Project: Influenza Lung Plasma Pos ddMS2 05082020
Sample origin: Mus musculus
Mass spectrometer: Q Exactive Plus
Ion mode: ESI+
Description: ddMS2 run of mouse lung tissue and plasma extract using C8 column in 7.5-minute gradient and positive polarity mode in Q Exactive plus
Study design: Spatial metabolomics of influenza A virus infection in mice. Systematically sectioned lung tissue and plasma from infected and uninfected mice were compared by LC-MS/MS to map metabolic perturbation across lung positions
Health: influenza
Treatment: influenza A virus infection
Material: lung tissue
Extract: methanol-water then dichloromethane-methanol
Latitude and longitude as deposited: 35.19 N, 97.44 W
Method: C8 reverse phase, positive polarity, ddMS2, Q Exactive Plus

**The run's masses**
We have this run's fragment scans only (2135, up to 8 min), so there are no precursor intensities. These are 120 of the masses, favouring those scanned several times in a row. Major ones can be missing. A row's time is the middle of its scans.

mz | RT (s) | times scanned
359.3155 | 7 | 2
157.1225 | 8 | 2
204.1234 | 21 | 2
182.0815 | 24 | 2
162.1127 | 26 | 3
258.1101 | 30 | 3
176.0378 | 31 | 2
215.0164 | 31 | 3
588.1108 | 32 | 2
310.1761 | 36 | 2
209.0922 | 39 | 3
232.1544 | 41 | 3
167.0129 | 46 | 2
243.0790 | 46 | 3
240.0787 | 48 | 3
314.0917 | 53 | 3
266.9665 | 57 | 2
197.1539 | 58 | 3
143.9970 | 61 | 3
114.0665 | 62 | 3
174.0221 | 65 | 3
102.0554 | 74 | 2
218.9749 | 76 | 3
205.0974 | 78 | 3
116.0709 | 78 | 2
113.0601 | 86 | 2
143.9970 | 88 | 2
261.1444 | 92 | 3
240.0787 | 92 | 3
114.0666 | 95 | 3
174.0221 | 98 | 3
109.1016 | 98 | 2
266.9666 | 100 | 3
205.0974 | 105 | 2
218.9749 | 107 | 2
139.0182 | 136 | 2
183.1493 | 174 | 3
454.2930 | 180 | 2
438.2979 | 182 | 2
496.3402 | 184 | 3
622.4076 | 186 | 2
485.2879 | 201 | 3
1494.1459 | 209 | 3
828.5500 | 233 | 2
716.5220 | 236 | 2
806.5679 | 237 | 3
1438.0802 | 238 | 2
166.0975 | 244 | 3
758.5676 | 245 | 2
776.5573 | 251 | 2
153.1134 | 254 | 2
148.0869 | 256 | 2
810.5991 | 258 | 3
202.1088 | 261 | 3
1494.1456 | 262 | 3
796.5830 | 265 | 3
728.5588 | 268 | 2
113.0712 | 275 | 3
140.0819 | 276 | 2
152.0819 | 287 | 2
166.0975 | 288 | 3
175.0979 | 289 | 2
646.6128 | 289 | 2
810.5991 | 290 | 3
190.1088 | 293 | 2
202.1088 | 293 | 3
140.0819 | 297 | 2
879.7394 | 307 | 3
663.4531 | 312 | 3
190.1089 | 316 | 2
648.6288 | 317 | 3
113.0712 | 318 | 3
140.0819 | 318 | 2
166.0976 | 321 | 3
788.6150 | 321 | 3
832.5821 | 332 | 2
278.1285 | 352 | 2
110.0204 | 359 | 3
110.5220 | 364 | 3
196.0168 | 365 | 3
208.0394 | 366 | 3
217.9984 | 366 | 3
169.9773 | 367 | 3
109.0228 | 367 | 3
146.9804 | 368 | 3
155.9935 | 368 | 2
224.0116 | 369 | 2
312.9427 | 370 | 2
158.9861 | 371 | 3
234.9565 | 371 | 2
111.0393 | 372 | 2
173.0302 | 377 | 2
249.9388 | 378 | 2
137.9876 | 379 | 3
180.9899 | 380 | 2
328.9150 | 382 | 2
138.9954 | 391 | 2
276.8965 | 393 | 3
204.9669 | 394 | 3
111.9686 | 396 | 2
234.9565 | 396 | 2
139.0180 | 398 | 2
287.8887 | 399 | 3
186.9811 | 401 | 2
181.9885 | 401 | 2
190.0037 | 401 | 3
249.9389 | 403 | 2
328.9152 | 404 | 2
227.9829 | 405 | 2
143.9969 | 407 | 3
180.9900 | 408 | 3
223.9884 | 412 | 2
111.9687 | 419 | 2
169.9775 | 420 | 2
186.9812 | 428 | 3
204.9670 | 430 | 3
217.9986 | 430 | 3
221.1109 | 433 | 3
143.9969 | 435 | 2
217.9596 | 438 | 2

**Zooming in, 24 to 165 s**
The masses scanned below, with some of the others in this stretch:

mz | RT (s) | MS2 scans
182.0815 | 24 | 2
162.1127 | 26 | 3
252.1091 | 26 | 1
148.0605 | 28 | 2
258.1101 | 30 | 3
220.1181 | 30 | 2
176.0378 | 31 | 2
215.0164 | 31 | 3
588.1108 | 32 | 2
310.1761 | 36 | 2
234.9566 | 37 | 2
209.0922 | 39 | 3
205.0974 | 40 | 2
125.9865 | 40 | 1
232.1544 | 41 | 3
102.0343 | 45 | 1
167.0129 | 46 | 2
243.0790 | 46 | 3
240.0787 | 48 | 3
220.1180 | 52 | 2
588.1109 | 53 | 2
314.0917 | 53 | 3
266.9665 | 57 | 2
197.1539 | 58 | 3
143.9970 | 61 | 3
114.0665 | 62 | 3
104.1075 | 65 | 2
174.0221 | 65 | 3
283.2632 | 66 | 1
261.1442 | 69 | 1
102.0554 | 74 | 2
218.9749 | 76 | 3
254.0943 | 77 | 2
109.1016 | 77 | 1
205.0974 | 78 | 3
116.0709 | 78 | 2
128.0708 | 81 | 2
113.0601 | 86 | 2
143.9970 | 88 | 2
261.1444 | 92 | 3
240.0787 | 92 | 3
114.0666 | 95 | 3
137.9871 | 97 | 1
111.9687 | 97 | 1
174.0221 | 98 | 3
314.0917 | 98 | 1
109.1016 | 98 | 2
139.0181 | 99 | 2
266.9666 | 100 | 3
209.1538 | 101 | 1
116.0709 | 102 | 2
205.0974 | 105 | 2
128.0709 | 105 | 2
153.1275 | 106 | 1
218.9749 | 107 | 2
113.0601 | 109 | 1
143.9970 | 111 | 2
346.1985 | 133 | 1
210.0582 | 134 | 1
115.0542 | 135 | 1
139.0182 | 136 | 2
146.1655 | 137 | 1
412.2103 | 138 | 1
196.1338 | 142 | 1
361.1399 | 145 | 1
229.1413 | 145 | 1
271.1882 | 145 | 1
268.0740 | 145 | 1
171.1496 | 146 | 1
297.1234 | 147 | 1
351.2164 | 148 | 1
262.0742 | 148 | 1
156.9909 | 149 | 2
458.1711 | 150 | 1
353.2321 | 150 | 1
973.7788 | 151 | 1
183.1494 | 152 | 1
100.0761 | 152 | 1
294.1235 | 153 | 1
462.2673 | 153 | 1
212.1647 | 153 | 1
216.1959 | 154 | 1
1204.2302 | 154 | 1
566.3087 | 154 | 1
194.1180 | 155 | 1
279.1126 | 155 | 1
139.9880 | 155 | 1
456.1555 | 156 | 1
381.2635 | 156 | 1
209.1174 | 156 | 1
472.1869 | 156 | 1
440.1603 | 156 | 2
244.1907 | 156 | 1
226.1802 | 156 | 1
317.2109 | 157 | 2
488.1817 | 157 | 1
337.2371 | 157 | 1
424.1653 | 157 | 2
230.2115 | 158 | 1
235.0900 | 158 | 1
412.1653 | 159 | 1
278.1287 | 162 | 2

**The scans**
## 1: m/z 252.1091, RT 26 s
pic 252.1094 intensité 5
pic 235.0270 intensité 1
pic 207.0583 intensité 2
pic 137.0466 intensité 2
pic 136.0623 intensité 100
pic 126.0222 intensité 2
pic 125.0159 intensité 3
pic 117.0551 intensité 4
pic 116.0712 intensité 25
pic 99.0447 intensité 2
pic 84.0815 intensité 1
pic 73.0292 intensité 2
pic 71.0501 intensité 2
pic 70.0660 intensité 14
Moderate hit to Deoxyadenosine, Nc1ncnc2c1ncn2C1CC(O)C(CO)O1; C10H13N5O3 as [M+H]+. The formula is firmer than the structure. Could also be 5'-deoxyadenosine (CC1OC(n2cnc3c(N)ncnc32)C(O)C1O). Compound class: Purine nucleosides.
Peak assignments:
  m/z 252.1094 C10H14N5O3+ precursor
  m/z 136.0623 C5H6N5+ (loss of C5H8O3)
  m/z 117.0551 C5H9O3+ (loss of C5H5N5)
  m/z 99.0447 C5H7O2+ (loss of C5H7N5O)
  m/z 73.0292 C3H5O2+ (loss of C7H9N5O)
  m/z 71.0501 C4H7O+ (loss of C6H7N5O2)

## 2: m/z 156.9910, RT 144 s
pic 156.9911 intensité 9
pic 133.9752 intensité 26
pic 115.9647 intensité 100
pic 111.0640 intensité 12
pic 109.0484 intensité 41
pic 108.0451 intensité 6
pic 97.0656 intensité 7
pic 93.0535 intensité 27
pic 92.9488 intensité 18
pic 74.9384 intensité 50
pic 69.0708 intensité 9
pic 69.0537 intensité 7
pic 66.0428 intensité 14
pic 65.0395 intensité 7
Likely inorganic or metal-containing ion. A better scan would help confirm this. (p = 0.78)

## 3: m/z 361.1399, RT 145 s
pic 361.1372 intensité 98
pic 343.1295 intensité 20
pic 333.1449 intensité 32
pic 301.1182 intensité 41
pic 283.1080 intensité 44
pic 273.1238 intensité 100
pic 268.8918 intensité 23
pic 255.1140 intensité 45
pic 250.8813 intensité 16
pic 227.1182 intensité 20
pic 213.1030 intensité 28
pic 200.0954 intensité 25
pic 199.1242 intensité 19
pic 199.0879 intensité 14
Losses from the precursor: C6H10O5 to 199.0879.

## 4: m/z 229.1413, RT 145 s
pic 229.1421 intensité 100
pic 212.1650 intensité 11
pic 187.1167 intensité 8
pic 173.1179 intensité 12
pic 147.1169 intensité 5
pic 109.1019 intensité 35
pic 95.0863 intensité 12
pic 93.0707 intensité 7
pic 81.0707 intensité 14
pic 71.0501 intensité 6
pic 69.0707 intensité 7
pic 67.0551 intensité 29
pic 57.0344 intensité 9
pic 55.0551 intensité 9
[M+Na]+ of C10H22O4; best candidate, uncertain: Triethylene glycol monobutyl ether, CCCCOCCOCCOCCO. This ion alone may not settle the call. (p = 0.70).
Peak assignments:
  m/z 229.1421 C10H22NaO4+ precursor
  m/z 173.1179 C9H17O3+
  m/z 109.1019 C8H13+
  m/z 95.0863 C7H11+
  m/z 93.0707 C7H9+
  m/z 81.0707 C6H9+
  m/z 71.0501 C4H7O+
  m/z 69.0707 C5H9+
  m/z 67.0551 C5H7+
  m/z 57.0344 C3H5O+
  m/z 55.0551 C4H7+

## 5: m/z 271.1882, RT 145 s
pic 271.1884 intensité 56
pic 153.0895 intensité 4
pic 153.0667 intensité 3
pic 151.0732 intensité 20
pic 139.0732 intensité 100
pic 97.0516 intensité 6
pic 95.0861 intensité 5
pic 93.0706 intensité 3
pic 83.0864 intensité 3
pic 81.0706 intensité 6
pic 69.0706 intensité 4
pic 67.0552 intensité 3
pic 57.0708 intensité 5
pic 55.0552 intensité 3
Fragments with one fitting formula: 97.0516 C3H5N4+.

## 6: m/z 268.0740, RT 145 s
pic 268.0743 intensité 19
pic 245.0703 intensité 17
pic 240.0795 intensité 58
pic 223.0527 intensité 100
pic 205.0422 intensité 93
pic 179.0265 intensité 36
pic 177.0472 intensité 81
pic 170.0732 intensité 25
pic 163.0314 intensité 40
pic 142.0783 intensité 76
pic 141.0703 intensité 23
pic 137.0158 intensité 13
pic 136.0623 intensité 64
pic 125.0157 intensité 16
Losses from the precursor: CO to 240.0795, CH3NO to 223.0527. Ranked ion formulas (unconfirmed): C13H15ClNO3+, score 0.52. The first would be C13H14ClNO3 as [M+H]+. Under C13H15ClNO3+: fragment formulas: 240.0795 C12H15ClNO2+, 223.0527 C12H12ClO2+, 205.0422 C12H10ClO+, 179.0265 C10H8ClO+, 177.0472 C11H10Cl+, 170.0732 C9H13ClN+, 163.0314 C10H8Cl+, 141.0703 C11H9+, 137.0158 C8H6Cl+, 125.0157 C7H6Cl+.

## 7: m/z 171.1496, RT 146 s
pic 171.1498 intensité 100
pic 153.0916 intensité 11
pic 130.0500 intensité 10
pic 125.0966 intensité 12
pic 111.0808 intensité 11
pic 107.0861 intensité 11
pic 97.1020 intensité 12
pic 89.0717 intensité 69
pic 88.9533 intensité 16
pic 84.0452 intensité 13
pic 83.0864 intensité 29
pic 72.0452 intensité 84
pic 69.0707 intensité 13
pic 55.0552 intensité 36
Likely formula C9H18N2O ([M+H]+, ion C9H19N2O+). (p = 0.86).
Structure candidates for C9H18N2O [M+H]+, most likely first:
  3-Cyclohexyl-1,1-dimethylurea, CN(C)C(=O)NC1CCCCC1 (38%)
  not listed (62%)
Peak assignments:
  m/z 171.1498 C9H19N2O+ precursor
  m/z 125.0966 C8H13O+ (loss of CH6N2)
  m/z 111.0808 C7H11O+ (loss of C2H8N2)
  m/z 107.0861 C8H11+
  m/z 97.1020 C7H13+ (loss of C2H6N2O)
  m/z 89.0717 C3H9N2O+ (loss of C6H10)
  m/z 84.0452 C4H6NO+ (loss of C5H13N)
  m/z 83.0864 C6H11+ (loss of C3H8N2O)
  m/z 72.0452 C3H6NO+ (loss of C6H13N)
  m/z 69.0707 C5H9+ (loss of C4H10N2O)
  m/z 55.0552 C4H7+ (loss of C5H12N2O)

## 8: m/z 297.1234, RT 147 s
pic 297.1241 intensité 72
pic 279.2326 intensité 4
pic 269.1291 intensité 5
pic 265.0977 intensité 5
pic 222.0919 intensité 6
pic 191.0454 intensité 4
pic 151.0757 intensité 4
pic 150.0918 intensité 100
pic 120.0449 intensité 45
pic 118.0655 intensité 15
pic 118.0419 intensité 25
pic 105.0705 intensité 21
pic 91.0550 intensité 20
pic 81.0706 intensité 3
Likely formula C17H16N2O3 ([M+H]+, ion C17H17N2O3+). (p = 0.84).
Peak assignments:
  m/z 297.1241 C17H17N2O3+ precursor
  m/z 269.1291 C16H17N2O2+ (loss of CO)
  m/z 265.0977 C16H13N2O2+ (loss of CH4O)
  m/z 222.0919 C15H12NO+ (loss of C2H5NO2)
  m/z 151.0757 C9H11O2+ (loss of C8H6N2O)
  m/z 150.0918 C9H12NO+ (loss of C8H5NO2)
  m/z 120.0449 C7H6NO+ (loss of C10H11NO2)
  m/z 118.0655 C8H8N+ (loss of C9H9NO3)
  m/z 118.0419 C8H6O+•
  m/z 105.0705 C8H9+ (loss of C9H8N2O3)
  m/z 91.0550 C7H7+

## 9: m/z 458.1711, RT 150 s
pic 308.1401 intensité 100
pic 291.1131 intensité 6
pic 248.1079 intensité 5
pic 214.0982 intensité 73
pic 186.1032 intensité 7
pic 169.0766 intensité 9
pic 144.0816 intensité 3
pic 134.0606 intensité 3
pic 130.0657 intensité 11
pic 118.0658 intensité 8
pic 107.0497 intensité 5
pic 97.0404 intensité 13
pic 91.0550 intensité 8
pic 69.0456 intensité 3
Ion formula probably C26H24N3O5+. (p = 0.64).
Peak assignments:
  m/z 308.1401 C18H18N3O2+ (loss of C8H6O3)
  m/z 248.1079 C17H14NO+
  m/z 214.0982 C12H12N3O+
  m/z 186.1032 C11H12N3+
  m/z 169.0766 C11H9N2+
  m/z 130.0657 C9H8N+
  m/z 118.0658 C8H8N+
  m/z 107.0497 C7H7O+
  m/z 97.0404 C4H5N2O+
  m/z 91.0550 C7H7+

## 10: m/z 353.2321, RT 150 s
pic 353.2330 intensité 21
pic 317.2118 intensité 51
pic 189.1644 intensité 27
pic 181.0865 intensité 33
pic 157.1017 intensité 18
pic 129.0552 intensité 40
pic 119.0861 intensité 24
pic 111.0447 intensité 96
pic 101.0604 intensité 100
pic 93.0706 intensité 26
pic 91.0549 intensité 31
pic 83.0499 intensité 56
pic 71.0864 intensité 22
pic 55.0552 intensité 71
Composition C20H33O5+; not identified further. (p = 1.00).
Peak assignments:
  m/z 353.2330 C20H33O5+ precursor
  m/z 317.2118 C20H29O3+ (loss of 2 H2O)
  m/z 189.1644 C14H21+ (loss of C6H12O5)
  m/z 181.0865 C10H13O3+ (loss of C10H20O2)
  m/z 157.1017 C12H13+
  m/z 129.0552 C6H9O3+
  m/z 119.0861 C9H11+
  m/z 111.0447 C6H7O2+
  m/z 101.0604 C5H9O2+
  m/z 93.0706 C7H9+
  m/z 91.0549 C7H7+
  m/z 83.0499 C5H7O+
  m/z 71.0864 C5H11+
  m/z 55.0552 C4H7+

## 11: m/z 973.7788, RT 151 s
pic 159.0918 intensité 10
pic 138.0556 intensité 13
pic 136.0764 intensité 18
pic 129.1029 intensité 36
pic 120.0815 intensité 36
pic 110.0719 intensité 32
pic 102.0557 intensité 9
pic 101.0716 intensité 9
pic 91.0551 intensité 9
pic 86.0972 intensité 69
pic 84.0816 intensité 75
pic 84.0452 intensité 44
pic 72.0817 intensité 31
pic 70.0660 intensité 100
Fragments with one fitting formula: 138.0556 C7H8NO2+, 136.0764 C8H10NO+, 129.1029 C6H13N2O+, 120.0815 C8H10N+, 110.0719 C5H8N3+, 102.0557 C4H8NO2+, 101.0716 C4H9N2O+, 91.0551 C7H7+, 86.0972 C5H12N+, 84.0816 C5H10N+, 84.0452 C4H6NO+, 72.0817 C4H10N+, 70.0660 C4H8N+. Commonly read as 136.0764 (tyrosine immonium), 120.0815 (phenylalanine immonium), 110.0719 (histidine immonium), though other structures fit.

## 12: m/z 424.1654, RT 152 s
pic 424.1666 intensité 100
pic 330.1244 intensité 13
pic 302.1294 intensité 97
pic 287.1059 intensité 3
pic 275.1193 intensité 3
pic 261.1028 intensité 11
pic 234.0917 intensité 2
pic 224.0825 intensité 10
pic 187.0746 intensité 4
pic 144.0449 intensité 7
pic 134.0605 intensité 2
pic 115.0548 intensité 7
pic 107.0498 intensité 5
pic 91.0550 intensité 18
Likely coelenterazine, Oc1ccc(Cc2nc3c(Cc4ccccc4)nc(-c4ccc(O)cc4)cn3c2O)cc1 (C26H21N3O3, [M+H]+). (p = 0.80). Class: Imidazopyrazines.
Structure candidates for C26H21N3O3 [M+H]+, most likely first:
  coelenterazine, Oc1ccc(Cc2nc3c(Cc4ccccc4)nc(-c4ccc(O)cc4)cn3c2O)cc1 (80%)
  not listed (20%)
Peak assignments:
  m/z 424.1666 C26H22N3O3+ precursor
  m/z 330.1244 C20H16N3O2+ (loss of C6H6O)
  m/z 302.1294 C19H16N3O+ (loss of C7H6O2)
  m/z 261.1028 C17H13N2O+ (loss of C9H9NO2)
  m/z 224.0825 C13H10N3O+
  m/z 144.0449 C9H6NO+
  m/z 115.0548 C9H7+
  m/z 107.0498 C7H7O+ hydroxybenzyl
  m/z 91.0550 C7H7+ benzyl/tropylium

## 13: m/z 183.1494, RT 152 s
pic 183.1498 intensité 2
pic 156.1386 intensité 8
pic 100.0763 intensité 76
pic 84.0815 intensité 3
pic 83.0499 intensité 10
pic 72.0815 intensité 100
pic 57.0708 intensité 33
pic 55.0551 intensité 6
Composition C10H19N2O+; not identified further. (p = 1.00).
Peak assignments:
  m/z 183.1498 C10H19N2O+ precursor
  m/z 156.1386 C9H18NO+ (loss of HCN)
  m/z 100.0763 C5H10NO+ (loss of C5H9N)
  m/z 83.0499 C5H7O+ (loss of C5H12N2)
  m/z 72.0815 C4H10N+ (loss of C6H9NO)
  m/z 57.0708 C4H9+ (loss of C6H10N2O)
  m/z 55.0551 C4H7+ (loss of C6H12N2O)

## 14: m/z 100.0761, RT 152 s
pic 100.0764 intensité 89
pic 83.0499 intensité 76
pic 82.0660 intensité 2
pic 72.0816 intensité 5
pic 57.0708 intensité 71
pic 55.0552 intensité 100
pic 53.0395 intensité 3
Composition C5H10NO+; not identified further. (p = 1.00).
Peak assignments:
  m/z 100.0764 C5H10NO+ precursor
  m/z 83.0499 C5H7O+ (loss of NH3)
  m/z 72.0816 C4H10N+ (loss of CO)
  m/z 57.0708 C4H9+ (loss of HNCO)
  m/z 55.0552 C4H7+ (loss of CH3NO)

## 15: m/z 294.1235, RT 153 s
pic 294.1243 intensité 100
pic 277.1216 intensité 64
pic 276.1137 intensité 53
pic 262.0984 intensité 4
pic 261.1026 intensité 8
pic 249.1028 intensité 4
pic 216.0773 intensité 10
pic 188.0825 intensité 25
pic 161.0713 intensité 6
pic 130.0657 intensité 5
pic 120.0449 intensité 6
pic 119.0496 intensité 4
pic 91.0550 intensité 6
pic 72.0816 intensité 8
[M+H]+ of C17H15N3O2; best candidate, uncertain: 4-(6-benzyl-4-hydroxy-5-iminopyrazin-2-yl)phenol, N=c1c(Cc2ccccc2)nc(-c2ccc(O)cc2)cn1O. (p = 0.56).
Structure candidates for C17H15N3O2 [M+H]+, most likely first:
  4-(6-benzyl-4-hydroxy-5-iminopyrazin-2-yl)phenol, N=c1c(Cc2ccccc2)nc(-c2ccc(O)cc2)cn1O (56%)
  N=c1c(Cc2ccccc2)nc(-c2cccc(O)c2)cn1O (in silico) (3%)
  not listed (41%)
Peak assignments:
  m/z 294.1243 C17H16N3O2+ precursor
  m/z 277.1216 C17H15N3O+•
  m/z 276.1137 C17H14N3O+ (loss of H2O)
  m/z 262.0984 C16H12N3O+ (loss of CH4O)
  m/z 249.1028 C16H13N2O+ (loss of CH3NO)
  m/z 216.0773 C11H10N3O2+ (loss of C6H6)
  m/z 188.0825 C10H10N3O+ (loss of C7H6O)
  m/z 161.0713 C9H9N2O+ (loss of C8H7NO)
  m/z 130.0657 C9H8N+ (loss of C8H8N2O2)
  m/z 120.0449 C7H6NO+ (loss of C10H10N2O)
  m/z 119.0496 C8H7O+ (loss of C9H9N3O)
  m/z 91.0550 C7H7+

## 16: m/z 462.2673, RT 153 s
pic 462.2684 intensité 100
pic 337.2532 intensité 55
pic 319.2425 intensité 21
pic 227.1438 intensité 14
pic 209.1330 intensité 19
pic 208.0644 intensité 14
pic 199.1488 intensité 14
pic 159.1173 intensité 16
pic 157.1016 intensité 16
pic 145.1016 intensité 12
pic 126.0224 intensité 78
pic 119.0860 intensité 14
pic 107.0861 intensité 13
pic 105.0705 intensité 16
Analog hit: Taurocholic acid | CC(CCC(=O)NCCS(=O)(=O)O)C1CCC2C3C(O)CC4CC(O)CCC4(C)C3CC(O)C12C | [M+H-2H2O]+ | delta -18.0106 | -H2O. (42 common, 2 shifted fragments) Ion formula C26H40NO4S+. The scaffold is a hypothesis.
Peak assignments:
  m/z 462.2684 C26H40NO4S+ precursor
  m/z 337.2532 C24H33O+ (loss of C2H7NO3S)
  m/z 209.1330 C16H17+
  m/z 208.0644 C7H14NO4S+
  m/z 199.1488 C15H19+
  m/z 159.1173 C12H15+
  m/z 157.1016 C12H13+
  m/z 145.1016 C11H13+
  m/z 126.0224 C2H8NO3S+
  m/z 119.0860 C9H11+
  m/z 107.0861 C8H11+
  m/z 105.0705 C8H9+

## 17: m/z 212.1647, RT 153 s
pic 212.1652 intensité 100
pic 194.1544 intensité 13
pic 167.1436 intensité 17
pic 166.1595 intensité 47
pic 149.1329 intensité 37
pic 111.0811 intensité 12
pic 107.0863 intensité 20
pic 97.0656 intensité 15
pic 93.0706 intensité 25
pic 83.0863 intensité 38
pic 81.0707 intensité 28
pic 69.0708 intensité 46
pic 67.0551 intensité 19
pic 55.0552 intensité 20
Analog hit: Dodecanedioic acid | O=C(O)CCCCCCCCCCC(=O)O | [M+H-H2O]+ | delta -0.9840 | +HN -O. 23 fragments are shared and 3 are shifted. Ion formula C12H22NO2+. The formula is firmer than the structure.
Peak assignments:
  m/z 212.1652 C12H22NO2+ precursor
  m/z 167.1436 C11H19O+ (loss of CH3NO)
  m/z 166.1595 C11H20N+ (loss of CH2O2)
  m/z 149.1329 C11H17+ (loss of CH5NO2)
  m/z 111.0811 C7H11O+ (loss of C5H11NO)
  m/z 107.0863 C8H11+ (loss of C4H11NO2)
  m/z 97.0656 C6H9O+ (loss of C6H13NO)
  m/z 93.0706 C7H9+ (loss of C5H13NO2)
  m/z 83.0863 C6H11+ (loss of C6H11NO2)
  m/z 81.0707 C6H9+ (loss of C6H13NO2)
  m/z 69.0708 C5H9+ (loss of C7H13NO2)
  m/z 67.0551 C5H7+ (loss of C7H15NO2)
  m/z 55.0552 C4H7+ (loss of C8H15NO2)

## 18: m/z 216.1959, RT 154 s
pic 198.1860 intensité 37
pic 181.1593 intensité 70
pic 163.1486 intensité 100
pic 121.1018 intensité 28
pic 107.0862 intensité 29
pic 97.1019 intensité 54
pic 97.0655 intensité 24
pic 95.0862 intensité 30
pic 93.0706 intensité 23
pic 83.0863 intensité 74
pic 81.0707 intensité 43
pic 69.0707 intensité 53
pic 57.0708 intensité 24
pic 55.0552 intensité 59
Composition C12H26NO2+; not identified further. (p = 1.00). Class: Fatty Acyls.
Peak assignments:
  m/z 198.1860 C12H24NO+ (loss of H2O)
  m/z 181.1593 C12H21O+ (loss of H2O + NH3)
  m/z 163.1486 C12H19+ (loss of 2 H2O + NH3)
  m/z 121.1018 C9H13+
  m/z 107.0862 C8H11+
  m/z 97.1019 C7H13+ (loss of C5H13NO2)
  m/z 97.0655 C6H9O+
  m/z 95.0862 C7H11+
  m/z 93.0706 C7H9+
  m/z 83.0863 C6H11+ (loss of C6H15NO2)
  m/z 81.0707 C6H9+
  m/z 69.0707 C5H9+ (loss of C7H17NO2)
  m/z 57.0708 C4H9+ (loss of C8H17NO2)
  m/z 55.0552 C4H7+ (loss of C8H19NO2)

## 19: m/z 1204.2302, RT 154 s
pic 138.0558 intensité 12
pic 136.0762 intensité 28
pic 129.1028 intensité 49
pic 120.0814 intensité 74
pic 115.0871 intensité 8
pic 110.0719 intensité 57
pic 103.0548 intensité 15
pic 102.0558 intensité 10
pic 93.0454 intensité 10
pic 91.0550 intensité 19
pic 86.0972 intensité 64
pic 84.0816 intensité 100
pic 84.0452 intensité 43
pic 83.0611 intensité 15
Fragments with one fitting formula: 138.0558 C7H8NO2+, 129.1028 C6H13N2O+, 120.0814 C8H10N+, 115.0871 C5H11N2O+, 110.0719 C5H8N3+, 103.0548 C8H7+, 102.0558 C4H8NO2+, 93.0454 C5H5N2+, 91.0550 C7H7+, 86.0972 C5H12N+, 84.0816 C5H10N+, 84.0452 C4H6NO+, 83.0611 C4H7N2+. Commonly read as 120.0814 (phenylalanine immonium), 110.0719 (histidine immonium), 91.0550 (benzyl or tropylium), though other structures fit.

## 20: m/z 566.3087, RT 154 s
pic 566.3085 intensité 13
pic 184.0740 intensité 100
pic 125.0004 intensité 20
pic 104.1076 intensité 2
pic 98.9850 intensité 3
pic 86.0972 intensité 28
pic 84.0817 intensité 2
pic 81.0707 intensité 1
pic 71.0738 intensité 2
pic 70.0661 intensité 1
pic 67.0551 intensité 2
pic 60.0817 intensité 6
Ion formula probably C24H50NNaO10P+. This ion alone may not settle the call. (p = 0.74).
Peak assignments:
  m/z 566.3085 C24H50NNaO10P+ precursor
  m/z 86.0972 C5H12N+
  m/z 60.0817 C3H10N+

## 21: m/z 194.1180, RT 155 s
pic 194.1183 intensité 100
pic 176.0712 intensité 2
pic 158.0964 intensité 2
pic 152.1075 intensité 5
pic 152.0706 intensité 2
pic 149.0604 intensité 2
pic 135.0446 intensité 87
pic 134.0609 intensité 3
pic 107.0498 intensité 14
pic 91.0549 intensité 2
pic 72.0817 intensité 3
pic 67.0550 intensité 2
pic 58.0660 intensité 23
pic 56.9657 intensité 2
Likely formula C11H16NO2 ([M]+, ion C11H16NO2+). (p = 0.85).
Structure candidates for C11H16NO2 [M]+, most likely first:
  (4-carboxyphenyl)methyl-trimethylazanium, C[N+](C)(C)Cc1ccc(C(=O)O)cc1 (57%)
  (3-carboxyphenyl)methyl-trimethylazanium, C[N+](C)(C)Cc1cccc(C(=O)O)c1 (6%)
  not listed (37%)
Peak assignments:
  m/z 194.1183 C11H16NO2+ precursor
  m/z 152.1075 C9H14NO+ (loss of C2H2O)
  m/z 135.0446 C8H7O2+ (loss of C3H9N)
  m/z 107.0498 C7H7O+ (loss of C4H9NO)
  m/z 58.0660 C3H8N+ (loss of C8H8O2)

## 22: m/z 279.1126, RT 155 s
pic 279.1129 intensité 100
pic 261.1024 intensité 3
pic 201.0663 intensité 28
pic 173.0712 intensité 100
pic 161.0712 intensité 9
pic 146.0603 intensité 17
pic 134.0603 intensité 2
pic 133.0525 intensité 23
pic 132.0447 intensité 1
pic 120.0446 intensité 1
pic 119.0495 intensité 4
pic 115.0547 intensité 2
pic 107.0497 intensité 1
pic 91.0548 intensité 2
Likely formula C17H14N2O2 ([M+H]+, ion C17H15N2O2+). (p = 1.00).
Structure candidates for C17H14N2O2 [M+H]+, most likely first:
  3-benzyl-5-(4-hydroxyphenyl)-1H-pyrazin-2-one, O=c1[nH]cc(-c2ccc(O)cc2)nc1Cc1ccccc1 (15%)
  not listed (85%)
Peak assignments:
  m/z 279.1129 C17H15N2O2+ precursor
  m/z 201.0663 C11H9N2O2+ (loss of C6H6)
  m/z 173.0712 C10H9N2O+ (loss of C7H6O)
  m/z 161.0712 C9H9N2O+ (loss of C8H6O)
  m/z 146.0603 C9H8NO+ (loss of C8H7NO)
  m/z 133.0525 C8H7NO+•

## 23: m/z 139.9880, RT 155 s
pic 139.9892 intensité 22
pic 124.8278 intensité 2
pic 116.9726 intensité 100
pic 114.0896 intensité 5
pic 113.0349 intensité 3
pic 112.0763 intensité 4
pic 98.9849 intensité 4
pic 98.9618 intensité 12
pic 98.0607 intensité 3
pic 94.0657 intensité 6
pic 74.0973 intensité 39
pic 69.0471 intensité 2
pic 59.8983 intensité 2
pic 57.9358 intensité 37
Likely inorganic or metal-containing ion. (p = 0.80)

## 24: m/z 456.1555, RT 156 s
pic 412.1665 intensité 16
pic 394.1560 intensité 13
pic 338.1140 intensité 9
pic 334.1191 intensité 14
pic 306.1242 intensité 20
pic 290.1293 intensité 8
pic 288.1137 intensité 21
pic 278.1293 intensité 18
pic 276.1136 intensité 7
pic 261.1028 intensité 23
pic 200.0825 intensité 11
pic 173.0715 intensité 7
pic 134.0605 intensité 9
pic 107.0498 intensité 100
Likely formula C26H21N3O5 ([M+H]+, ion C26H22N3O5+). (p = 0.89).
Structure candidates for C26H21N3O5 [M+H]+, most likely first:
  c2-hydroperoxy-coelenterazine, O=C1N2C=C(c3ccc(O)cc3)N=C(Cc3ccccc3)C2=NC1(Cc1ccc(O)cc1)OO (27%)
  coelenterazine dioxetanone, O=C1OOC1(Cc1ccc(O)cc1)Nc1ncc(-c2ccc(O)cc2)nc1Cc1ccccc1 (25%)
  not listed (48%)
Peak assignments:
  m/z 412.1665 C25H22N3O3+ (loss of CO2)
  m/z 394.1560 C25H20N3O2+ (loss of CH2O3)
  m/z 290.1293 C18H16N3O+ (loss of C8H6O4)
  m/z 288.1137 C18H14N3O+ (loss of C8H8O4)
  m/z 278.1293 C17H16N3O+ (loss of C9H6O4)
  m/z 261.1028 C17H13N2O+ (loss of C9H9NO4)
  m/z 200.0825 C11H10N3O+
  m/z 173.0715 C10H9N2O+
  m/z 134.0605 C8H8NO+
  m/z 107.0498 C7H7O+

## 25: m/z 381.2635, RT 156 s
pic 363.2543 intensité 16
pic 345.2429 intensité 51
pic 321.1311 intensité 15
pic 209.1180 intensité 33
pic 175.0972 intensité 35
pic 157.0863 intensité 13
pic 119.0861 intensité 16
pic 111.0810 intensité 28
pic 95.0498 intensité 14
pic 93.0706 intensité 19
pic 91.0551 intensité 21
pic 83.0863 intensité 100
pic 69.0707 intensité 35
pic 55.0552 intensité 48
Composition C22H37O5+; not identified further. (p = 0.99). Class: Fatty Acyls.
Peak assignments:
  m/z 363.2543 C22H35O4+ (loss of H2O)
  m/z 209.1180 C12H17O3+ (loss of C10H20O2)
  m/z 175.0972 C8H15O4+
  m/z 157.0863 C8H13O3+
  m/z 119.0861 C9H11+
  m/z 111.0810 C7H11O+
  m/z 95.0498 C6H7O+
  m/z 93.0706 C7H9+
  m/z 91.0551 C7H7+
  m/z 83.0863 C6H11+
  m/z 69.0707 C5H9+
  m/z 55.0552 C4H7+

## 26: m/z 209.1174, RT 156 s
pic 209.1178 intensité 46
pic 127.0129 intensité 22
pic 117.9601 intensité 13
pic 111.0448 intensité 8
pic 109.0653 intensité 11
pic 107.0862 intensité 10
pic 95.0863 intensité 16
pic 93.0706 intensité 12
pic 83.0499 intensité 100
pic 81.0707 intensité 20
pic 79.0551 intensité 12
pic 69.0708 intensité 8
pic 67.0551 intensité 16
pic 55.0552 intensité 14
Composition C12H17O3+; not identified further. (p = 0.99).
Peak assignments:
  m/z 209.1178 C12H17O3+ precursor
  m/z 111.0448 C6H7O2+ (loss of C6H10O)
  m/z 109.0653 C7H9O+ (loss of C5H8O2)
  m/z 107.0862 C8H11+ (loss of C4H6O3)
  m/z 95.0863 C7H11+ (loss of C5H6O3)
  m/z 93.0706 C7H9+ (loss of C5H8O3)
  m/z 83.0499 C5H7O+ (loss of C7H10O2)
  m/z 81.0707 C6H9+ (loss of C6H8O3)
  m/z 79.0551 C6H7+ (loss of C6H10O3)
  m/z 69.0708 C5H9+ (loss of C7H8O3)
  m/z 67.0551 C5H7+ (loss of C7H10O3)
  m/z 55.0552 C4H7+ (loss of C8H10O3)

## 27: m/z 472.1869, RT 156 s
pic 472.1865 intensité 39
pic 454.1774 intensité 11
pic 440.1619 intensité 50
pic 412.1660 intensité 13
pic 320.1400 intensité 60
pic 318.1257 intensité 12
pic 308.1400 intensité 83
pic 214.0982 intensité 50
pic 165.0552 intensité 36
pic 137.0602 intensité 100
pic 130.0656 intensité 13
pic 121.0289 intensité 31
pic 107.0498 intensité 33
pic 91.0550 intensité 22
Likely formula C27H25N3O5 ([M+H]+, ion C27H26N3O5+). (p = 0.79).
Peak assignments:
  m/z 472.1865 C27H26N3O5+ precursor
  m/z 454.1774 C27H24N3O4+ (loss of H2O)
  m/z 440.1619 C26H22N3O4+ (loss of CH4O)
  m/z 320.1400 C19H18N3O2+ (loss of C8H8O3)
  m/z 318.1257 C19H16N3O2+ (loss of C8H10O3)
  m/z 308.1400 C18H18N3O2+ (loss of C9H8O3)
  m/z 214.0982 C12H12N3O+
  m/z 165.0552 C9H9O3+
  m/z 137.0602 C8H9O2+
  m/z 130.0656 C9H8N+
  m/z 121.0289 C7H5O2+
  m/z 107.0498 C7H7O+
  m/z 91.0550 C7H7+

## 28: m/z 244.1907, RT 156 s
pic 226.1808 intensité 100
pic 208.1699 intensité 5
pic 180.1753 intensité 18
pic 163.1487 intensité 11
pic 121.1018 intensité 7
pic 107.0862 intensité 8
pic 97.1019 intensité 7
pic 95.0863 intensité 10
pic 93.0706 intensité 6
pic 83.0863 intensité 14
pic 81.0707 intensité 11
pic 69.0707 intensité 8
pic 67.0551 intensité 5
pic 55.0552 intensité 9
Likely formula C13H25NO3 ([M+H]+, ion C13H26NO3+). (p = 0.99).
Structure candidates for C13H25NO3 [M+H]+, most likely first:
  13-amino-13-oxotridecanoic acid, NC(=O)CCCCCCCCCCCC(=O)O (in silico) (21%)
  not listed (79%)
Peak assignments:
  m/z 226.1808 C13H24NO2+ (loss of H2O)
  m/z 208.1699 C13H22NO+ (loss of 2 H2O)
  m/z 180.1753 C12H22N+ (loss of CH2O2 + H2O)
  m/z 163.1487 C12H19+
  m/z 121.1018 C9H13+
  m/z 107.0862 C8H11+
  m/z 97.1019 C7H13+ (loss of C6H13NO3)
  m/z 95.0863 C7H11+ (loss of C6H15NO3)
  m/z 93.0706 C7H9+
  m/z 83.0863 C6H11+ (loss of C7H15NO3)
  m/z 81.0707 C6H9+ (loss of C7H17NO3)
  m/z 69.0707 C5H9+ (loss of C8H17NO3)
  m/z 67.0551 C5H7+ (loss of C8H19NO3)
  m/z 55.0552 C4H7+ (loss of C9H19NO3)

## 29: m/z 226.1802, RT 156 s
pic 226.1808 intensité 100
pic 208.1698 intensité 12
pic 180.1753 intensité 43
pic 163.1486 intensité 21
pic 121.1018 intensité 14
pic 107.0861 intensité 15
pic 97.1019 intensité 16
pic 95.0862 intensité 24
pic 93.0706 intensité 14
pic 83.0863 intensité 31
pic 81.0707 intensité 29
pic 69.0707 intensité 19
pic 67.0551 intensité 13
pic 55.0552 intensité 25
Comes out with scan 28, and the two masses fit one molecule, C13H25NO3, as [M+H]+ there and [M+H-H2O]+ here. The ion is then C13H24NO2+.
Peak assignments:
  m/z 226.1808 C13H24NO2+ precursor
  m/z 180.1753 C12H22N+ (loss of CH2O2)
  m/z 163.1486 C12H19+ (loss of CH5NO2)
  m/z 121.1018 C9H13+ (loss of C4H11NO2)
  m/z 107.0861 C8H11+ (loss of C5H13NO2)
  m/z 97.1019 C7H13+ (loss of C6H11NO2)
  m/z 95.0862 C7H11+ (loss of C6H13NO2)
  m/z 93.0706 C7H9+ (loss of C6H15NO2)
  m/z 83.0863 C6H11+ (loss of C7H13NO2)
  m/z 81.0707 C6H9+ (loss of C7H15NO2)
  m/z 69.0707 C5H9+ (loss of C8H15NO2)
  m/z 67.0551 C5H7+ (loss of C8H17NO2)
  m/z 55.0552 C4H7+ (loss of C9H17NO2)

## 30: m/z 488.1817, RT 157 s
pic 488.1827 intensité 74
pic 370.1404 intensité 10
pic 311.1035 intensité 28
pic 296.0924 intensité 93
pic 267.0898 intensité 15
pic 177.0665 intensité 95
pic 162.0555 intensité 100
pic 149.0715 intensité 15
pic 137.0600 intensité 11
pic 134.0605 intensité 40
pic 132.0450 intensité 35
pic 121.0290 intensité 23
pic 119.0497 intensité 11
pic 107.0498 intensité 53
Likely formula C27H25N3O6 ([M+H]+, ion C27H26N3O6+). A better scan would help confirm this. (p = 0.83).
Peak assignments:
  m/z 488.1827 C27H26N3O6+ precursor
  m/z 370.1404 C19H20N3O5+ (loss of C8H6O)
  m/z 311.1035 C17H15N2O4+ (loss of C10H11NO2)
  m/z 296.0924 C17H14NO4+ (loss of C10H12N2O2)
  m/z 267.0898 C16H13NO3+•
  m/z 177.0665 C9H9N2O2+
  m/z 162.0555 C9H8NO2+
  m/z 149.0715 C8H9N2O+
  m/z 137.0600 C8H9O2+
  m/z 134.0605 C8H8NO+
  m/z 132.0450 C8H6NO+
  m/z 121.0290 C7H5O2+
  m/z 119.0497 C8H7O+
  m/z 107.0498 C7H7O+

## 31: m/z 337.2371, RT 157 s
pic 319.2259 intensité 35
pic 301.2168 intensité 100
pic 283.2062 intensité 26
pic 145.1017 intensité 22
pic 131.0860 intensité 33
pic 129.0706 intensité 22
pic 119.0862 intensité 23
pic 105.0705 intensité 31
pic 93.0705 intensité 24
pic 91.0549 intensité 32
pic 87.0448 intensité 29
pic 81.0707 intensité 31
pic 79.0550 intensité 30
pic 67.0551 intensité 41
Composition C20H33O4+; not identified further. (p = 1.00).
Peak assignments:
  m/z 301.2168 C20H29O2+ (loss of 2 H2O)
  m/z 283.2062 C20H27O+ (loss of 3 H2O)
  m/z 145.1017 C11H13+ (loss of C9H20O4)
  m/z 131.0860 C10H11+
  m/z 129.0706 C10H9+
  m/z 119.0862 C9H11+
  m/z 105.0705 C8H9+
  m/z 93.0705 C7H9+
  m/z 91.0549 C7H7+
  m/z 87.0448 C4H7O2+
  m/z 81.0707 C6H9+
  m/z 79.0550 C6H7+
  m/z 67.0551 C5H7+

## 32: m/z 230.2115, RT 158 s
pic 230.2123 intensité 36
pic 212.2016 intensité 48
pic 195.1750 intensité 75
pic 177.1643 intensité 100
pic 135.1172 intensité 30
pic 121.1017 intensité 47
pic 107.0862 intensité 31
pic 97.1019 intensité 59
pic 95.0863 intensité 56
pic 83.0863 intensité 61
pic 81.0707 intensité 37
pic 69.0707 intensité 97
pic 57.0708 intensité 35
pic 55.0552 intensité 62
Composition C13H28NO2+; not identified further. (p = 0.99). Class: Fatty Acyls.
Peak assignments:
  m/z 230.2123 C13H28NO2+ precursor
  m/z 212.2016 C13H26NO+ (loss of H2O)
  m/z 195.1750 C13H23O+ (loss of H2O + NH3)
  m/z 177.1643 C13H21+ (loss of 2 H2O + NH3)
  m/z 135.1172 C10H15+
  m/z 121.1017 C9H13+
  m/z 107.0862 C8H11+
  m/z 97.1019 C7H13+ (loss of C6H15NO2)
  m/z 95.0863 C7H11+
  m/z 83.0863 C6H11+ (loss of C7H17NO2)
  m/z 81.0707 C6H9+
  m/z 69.0707 C5H9+ (loss of C8H19NO2)
  m/z 57.0708 C4H9+ (loss of C9H19NO2)
  m/z 55.0552 C4H7+ (loss of C9H21NO2)

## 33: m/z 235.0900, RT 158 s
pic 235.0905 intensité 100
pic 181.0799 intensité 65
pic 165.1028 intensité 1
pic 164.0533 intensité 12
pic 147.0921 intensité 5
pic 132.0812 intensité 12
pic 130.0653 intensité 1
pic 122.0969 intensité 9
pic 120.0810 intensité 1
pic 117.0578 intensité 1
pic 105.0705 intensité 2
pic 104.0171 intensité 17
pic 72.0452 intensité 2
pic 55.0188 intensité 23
Likely formula C12H14N2OS ([M+H]+, ion C12H15N2OS+). (p = 0.98).
Structure candidates for C12H14N2OS [M+H]+, most likely first:
  2-(2,6-dimethylphenyl)imino-1,3-thiazinan-4-one, Cc1cccc(C)c1N=C1NC(=O)CCS1 (49%)
  2-(2,4-dimethylphenyl)imino-1,3-thiazinan-4-one, Cc1ccc(N=C2NC(=O)CCS2)c(C)c1 (13%)
  not listed (38%)
Peak assignments:
  m/z 235.0905 C12H15N2OS+ precursor
  m/z 181.0799 C9H13N2S+ (loss of C3H2O)
  m/z 164.0533 C9H10NS+ (loss of C3H5NO)
  m/z 147.0921 C9H11N2+ (loss of C3H4OS)
  m/z 132.0812 C9H10N+ (loss of C3H5NOS)
  m/z 122.0969 C8H12N+ (loss of C4H3NOS)
  m/z 104.0171 C3H6NOS+ (loss of C9H9N)
  m/z 55.0188 C3H3O+ (loss of C9H12N2S)

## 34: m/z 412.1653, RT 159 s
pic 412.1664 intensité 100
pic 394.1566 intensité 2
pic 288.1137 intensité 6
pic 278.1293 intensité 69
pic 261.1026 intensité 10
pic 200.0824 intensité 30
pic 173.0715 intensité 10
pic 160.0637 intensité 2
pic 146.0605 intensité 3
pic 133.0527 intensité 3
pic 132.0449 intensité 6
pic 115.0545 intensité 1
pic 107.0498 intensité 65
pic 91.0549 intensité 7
Neutral formula C25H21N3O3 ([M+H]+); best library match Coelenteramide, SMILES O=C(Cc1ccc(O)cc1)Nc1ncc(-c2ccc(O)cc2)nc1Cc1ccccc1. Isomers are not excluded. Compound class: Benzene and substituted derivatives.
Peak assignments:
  m/z 412.1664 C25H22N3O3+ precursor
  m/z 394.1566 C25H20N3O2+ (loss of H2O)
  m/z 288.1137 C18H14N3O+ (loss of C7H8O2)
  m/z 278.1293 C17H16N3O+ (piece *Nc1ncc(-c2ccc(O)cc2)nc1Cc1ccccc1)
  m/z 200.0824 C11H10N3O+
  m/z 107.0498 C7H7O+ hydroxybenzyl
  m/z 91.0549 C7H7+ benzyl/tropylium

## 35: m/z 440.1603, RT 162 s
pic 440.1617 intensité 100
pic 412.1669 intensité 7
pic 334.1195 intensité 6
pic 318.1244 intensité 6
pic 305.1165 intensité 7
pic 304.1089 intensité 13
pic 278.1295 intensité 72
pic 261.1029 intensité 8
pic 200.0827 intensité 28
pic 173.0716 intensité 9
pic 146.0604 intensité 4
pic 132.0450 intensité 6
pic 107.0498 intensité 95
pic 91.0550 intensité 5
Likely formula C26H21N3O4 ([M+H]+, ion C26H22N3O4+). (p = 0.93).
Peak assignments:
  m/z 440.1617 C26H22N3O4+ precursor
  m/z 412.1669 C25H22N3O3+ (loss of CO)
  m/z 334.1195 C19H16N3O3+ (loss of C7H6O)
  m/z 318.1244 C19H16N3O2+ (loss of C7H6O2)
  m/z 304.1089 C18H14N3O2+ (loss of C8H8O2)
  m/z 278.1295 C17H16N3O+ (loss of C9H6O3)
  m/z 261.1029 C17H13N2O+ (loss of C9H9NO3)
  m/z 200.0827 C11H10N3O+
  m/z 173.0716 C10H9N2O+
  m/z 132.0450 C8H6NO+
  m/z 107.0498 C7H7O+
  m/z 91.0550 C7H7+

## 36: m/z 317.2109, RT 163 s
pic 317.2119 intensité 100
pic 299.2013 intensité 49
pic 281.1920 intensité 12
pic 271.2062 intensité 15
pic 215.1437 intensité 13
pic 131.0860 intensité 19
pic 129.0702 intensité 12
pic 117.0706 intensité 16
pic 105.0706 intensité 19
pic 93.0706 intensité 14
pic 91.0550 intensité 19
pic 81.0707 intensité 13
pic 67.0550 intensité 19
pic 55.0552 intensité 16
Composition C20H29O3+; not identified further. (p = 1.00).
Peak assignments:
  m/z 317.2119 C20H29O3+ precursor
  m/z 299.2013 C20H27O2+ (loss of H2O)
  m/z 281.1920 C20H25O+ (loss of 2 H2O)
  m/z 271.2062 C19H27O+ (loss of CH2O2)
  m/z 215.1437 C15H19O+ (loss of C5H10O2)
  m/z 131.0860 C10H11+ (loss of C10H18O3)
  m/z 129.0702 C10H9+ (loss of C10H20O3)
  m/z 117.0706 C9H9+
  m/z 105.0706 C8H9+
  m/z 93.0706 C7H9+
  m/z 91.0550 C7H7+
  m/z 81.0707 C6H9+
  m/z 67.0550 C5H7+
  m/z 55.0552 C4H7+

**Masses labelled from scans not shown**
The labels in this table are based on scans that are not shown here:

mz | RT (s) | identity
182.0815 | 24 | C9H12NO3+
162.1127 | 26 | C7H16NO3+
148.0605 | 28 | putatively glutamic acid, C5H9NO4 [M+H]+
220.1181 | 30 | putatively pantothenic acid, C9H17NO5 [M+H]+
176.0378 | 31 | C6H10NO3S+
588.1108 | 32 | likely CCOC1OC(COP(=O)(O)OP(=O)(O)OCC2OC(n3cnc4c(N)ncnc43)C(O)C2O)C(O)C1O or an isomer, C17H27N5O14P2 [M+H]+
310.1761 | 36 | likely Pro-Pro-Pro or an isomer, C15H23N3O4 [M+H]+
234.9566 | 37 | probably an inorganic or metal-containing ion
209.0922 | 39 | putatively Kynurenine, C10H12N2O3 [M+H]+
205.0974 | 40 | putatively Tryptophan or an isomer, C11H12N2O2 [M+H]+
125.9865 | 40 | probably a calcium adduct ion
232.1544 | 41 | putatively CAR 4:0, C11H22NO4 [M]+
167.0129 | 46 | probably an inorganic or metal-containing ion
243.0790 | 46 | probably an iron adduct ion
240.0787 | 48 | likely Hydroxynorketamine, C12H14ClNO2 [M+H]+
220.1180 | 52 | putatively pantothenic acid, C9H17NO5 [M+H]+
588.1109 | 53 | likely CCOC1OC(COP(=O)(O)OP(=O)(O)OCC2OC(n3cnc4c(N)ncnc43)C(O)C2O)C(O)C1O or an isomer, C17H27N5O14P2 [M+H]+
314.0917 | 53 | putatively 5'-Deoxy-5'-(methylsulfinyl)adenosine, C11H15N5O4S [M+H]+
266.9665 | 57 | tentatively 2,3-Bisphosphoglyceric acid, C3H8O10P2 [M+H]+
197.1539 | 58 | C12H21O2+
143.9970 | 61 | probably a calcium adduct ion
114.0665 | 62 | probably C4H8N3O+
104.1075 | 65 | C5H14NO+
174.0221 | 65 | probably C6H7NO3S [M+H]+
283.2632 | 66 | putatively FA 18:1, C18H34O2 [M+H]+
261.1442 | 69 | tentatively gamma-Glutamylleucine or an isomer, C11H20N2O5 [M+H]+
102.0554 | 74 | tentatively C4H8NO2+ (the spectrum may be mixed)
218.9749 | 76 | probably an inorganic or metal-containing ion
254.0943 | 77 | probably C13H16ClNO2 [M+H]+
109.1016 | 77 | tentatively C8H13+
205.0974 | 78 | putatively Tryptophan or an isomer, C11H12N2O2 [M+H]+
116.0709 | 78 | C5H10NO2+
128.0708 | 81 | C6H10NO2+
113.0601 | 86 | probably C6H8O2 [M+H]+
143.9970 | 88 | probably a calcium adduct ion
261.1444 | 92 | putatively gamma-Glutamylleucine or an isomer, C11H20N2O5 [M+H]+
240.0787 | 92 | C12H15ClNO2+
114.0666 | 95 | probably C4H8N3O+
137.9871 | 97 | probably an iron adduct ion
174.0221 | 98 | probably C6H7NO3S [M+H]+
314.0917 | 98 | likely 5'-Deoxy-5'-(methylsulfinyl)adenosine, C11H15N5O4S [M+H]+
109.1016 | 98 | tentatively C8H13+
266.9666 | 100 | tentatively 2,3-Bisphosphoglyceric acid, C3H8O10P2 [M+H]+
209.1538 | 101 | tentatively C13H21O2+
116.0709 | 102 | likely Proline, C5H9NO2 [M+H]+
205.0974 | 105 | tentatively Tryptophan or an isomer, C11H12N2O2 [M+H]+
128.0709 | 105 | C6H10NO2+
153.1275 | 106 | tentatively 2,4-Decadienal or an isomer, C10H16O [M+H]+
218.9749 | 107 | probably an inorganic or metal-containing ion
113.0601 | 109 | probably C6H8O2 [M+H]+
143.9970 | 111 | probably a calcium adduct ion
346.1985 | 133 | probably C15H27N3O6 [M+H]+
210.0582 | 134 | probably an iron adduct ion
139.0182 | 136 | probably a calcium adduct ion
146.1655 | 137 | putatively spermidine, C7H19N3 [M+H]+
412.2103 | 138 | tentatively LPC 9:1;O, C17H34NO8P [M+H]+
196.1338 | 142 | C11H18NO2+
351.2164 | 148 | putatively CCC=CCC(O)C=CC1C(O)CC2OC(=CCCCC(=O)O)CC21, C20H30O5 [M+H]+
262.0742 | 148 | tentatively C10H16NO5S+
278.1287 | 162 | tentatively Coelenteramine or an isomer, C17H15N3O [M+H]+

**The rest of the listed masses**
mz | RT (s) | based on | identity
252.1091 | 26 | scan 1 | tentatively Deoxyadenosine or an isomer, C10H13N5O3 [M+H]+
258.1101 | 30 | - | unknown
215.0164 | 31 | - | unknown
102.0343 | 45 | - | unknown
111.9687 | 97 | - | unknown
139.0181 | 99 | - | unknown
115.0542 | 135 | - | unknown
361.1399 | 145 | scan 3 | unknown
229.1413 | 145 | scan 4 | tentatively Triethylene glycol monobutyl ether, C10H22O4 [M+Na]+, usually a lab contaminant
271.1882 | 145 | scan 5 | unknown
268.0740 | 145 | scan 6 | unknown
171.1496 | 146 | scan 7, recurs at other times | probably C9H18N2O [M+H]+ (perhaps background, or a peak's tail)
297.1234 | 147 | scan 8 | probably C17H16N2O3 [M+H]+
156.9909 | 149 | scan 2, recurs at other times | probably an inorganic or metal-containing ion (perhaps background, or a peak's tail)
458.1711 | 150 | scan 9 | tentatively C26H24N3O5+
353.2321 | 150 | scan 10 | C20H33O5+
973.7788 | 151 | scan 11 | unknown
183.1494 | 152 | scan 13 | C10H19N2O+
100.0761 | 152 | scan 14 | C5H10NO+
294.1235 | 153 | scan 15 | tentatively 4-(6-benzyl-4-hydroxy-5-iminopyrazin-2-yl)phenol, C17H15N3O2 [M+H]+
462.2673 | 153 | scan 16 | C26H40NO4S+
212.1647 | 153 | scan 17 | C12H22NO2+
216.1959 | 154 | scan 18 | C12H26NO2+
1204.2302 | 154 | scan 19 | unknown
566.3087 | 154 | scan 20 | tentatively C24H50NNaO10P+
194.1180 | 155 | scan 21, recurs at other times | probably C11H16NO2 [M]+ (perhaps background, or a peak's tail)
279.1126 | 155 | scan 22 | probably C17H14N2O2 [M+H]+
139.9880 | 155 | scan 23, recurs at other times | probably an inorganic or metal-containing ion (perhaps background, or a peak's tail)
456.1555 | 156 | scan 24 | probably C26H21N3O5 [M+H]+
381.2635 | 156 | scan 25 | C22H37O5+
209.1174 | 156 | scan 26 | C12H17O3+
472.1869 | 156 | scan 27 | probably C27H25N3O5 [M+H]+
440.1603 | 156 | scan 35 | probably C26H21N3O4 [M+H]+
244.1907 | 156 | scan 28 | probably C13H25NO3 [M+H]+
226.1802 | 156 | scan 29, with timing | probably [M+H-H2O]+ of the molecule that gives 244.1907 (C13H25NO3)
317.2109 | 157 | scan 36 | C20H29O3+
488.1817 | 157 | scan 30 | probably C27H25N3O6 [M+H]+
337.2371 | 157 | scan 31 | C20H33O4+
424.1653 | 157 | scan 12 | likely coelenterazine, C26H21N3O3 [M+H]+
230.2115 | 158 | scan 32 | C13H28NO2+
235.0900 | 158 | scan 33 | probably C12H14N2OS [M+H]+
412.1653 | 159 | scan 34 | putatively Coelenteramide, C25H21N3O3 [M+H]+

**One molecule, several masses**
- At 156 s, 2 masses probably come from one molecule, C13H25NO3: 244.1907 [M+H]+ and 226.1802 [M+H-H2O]+.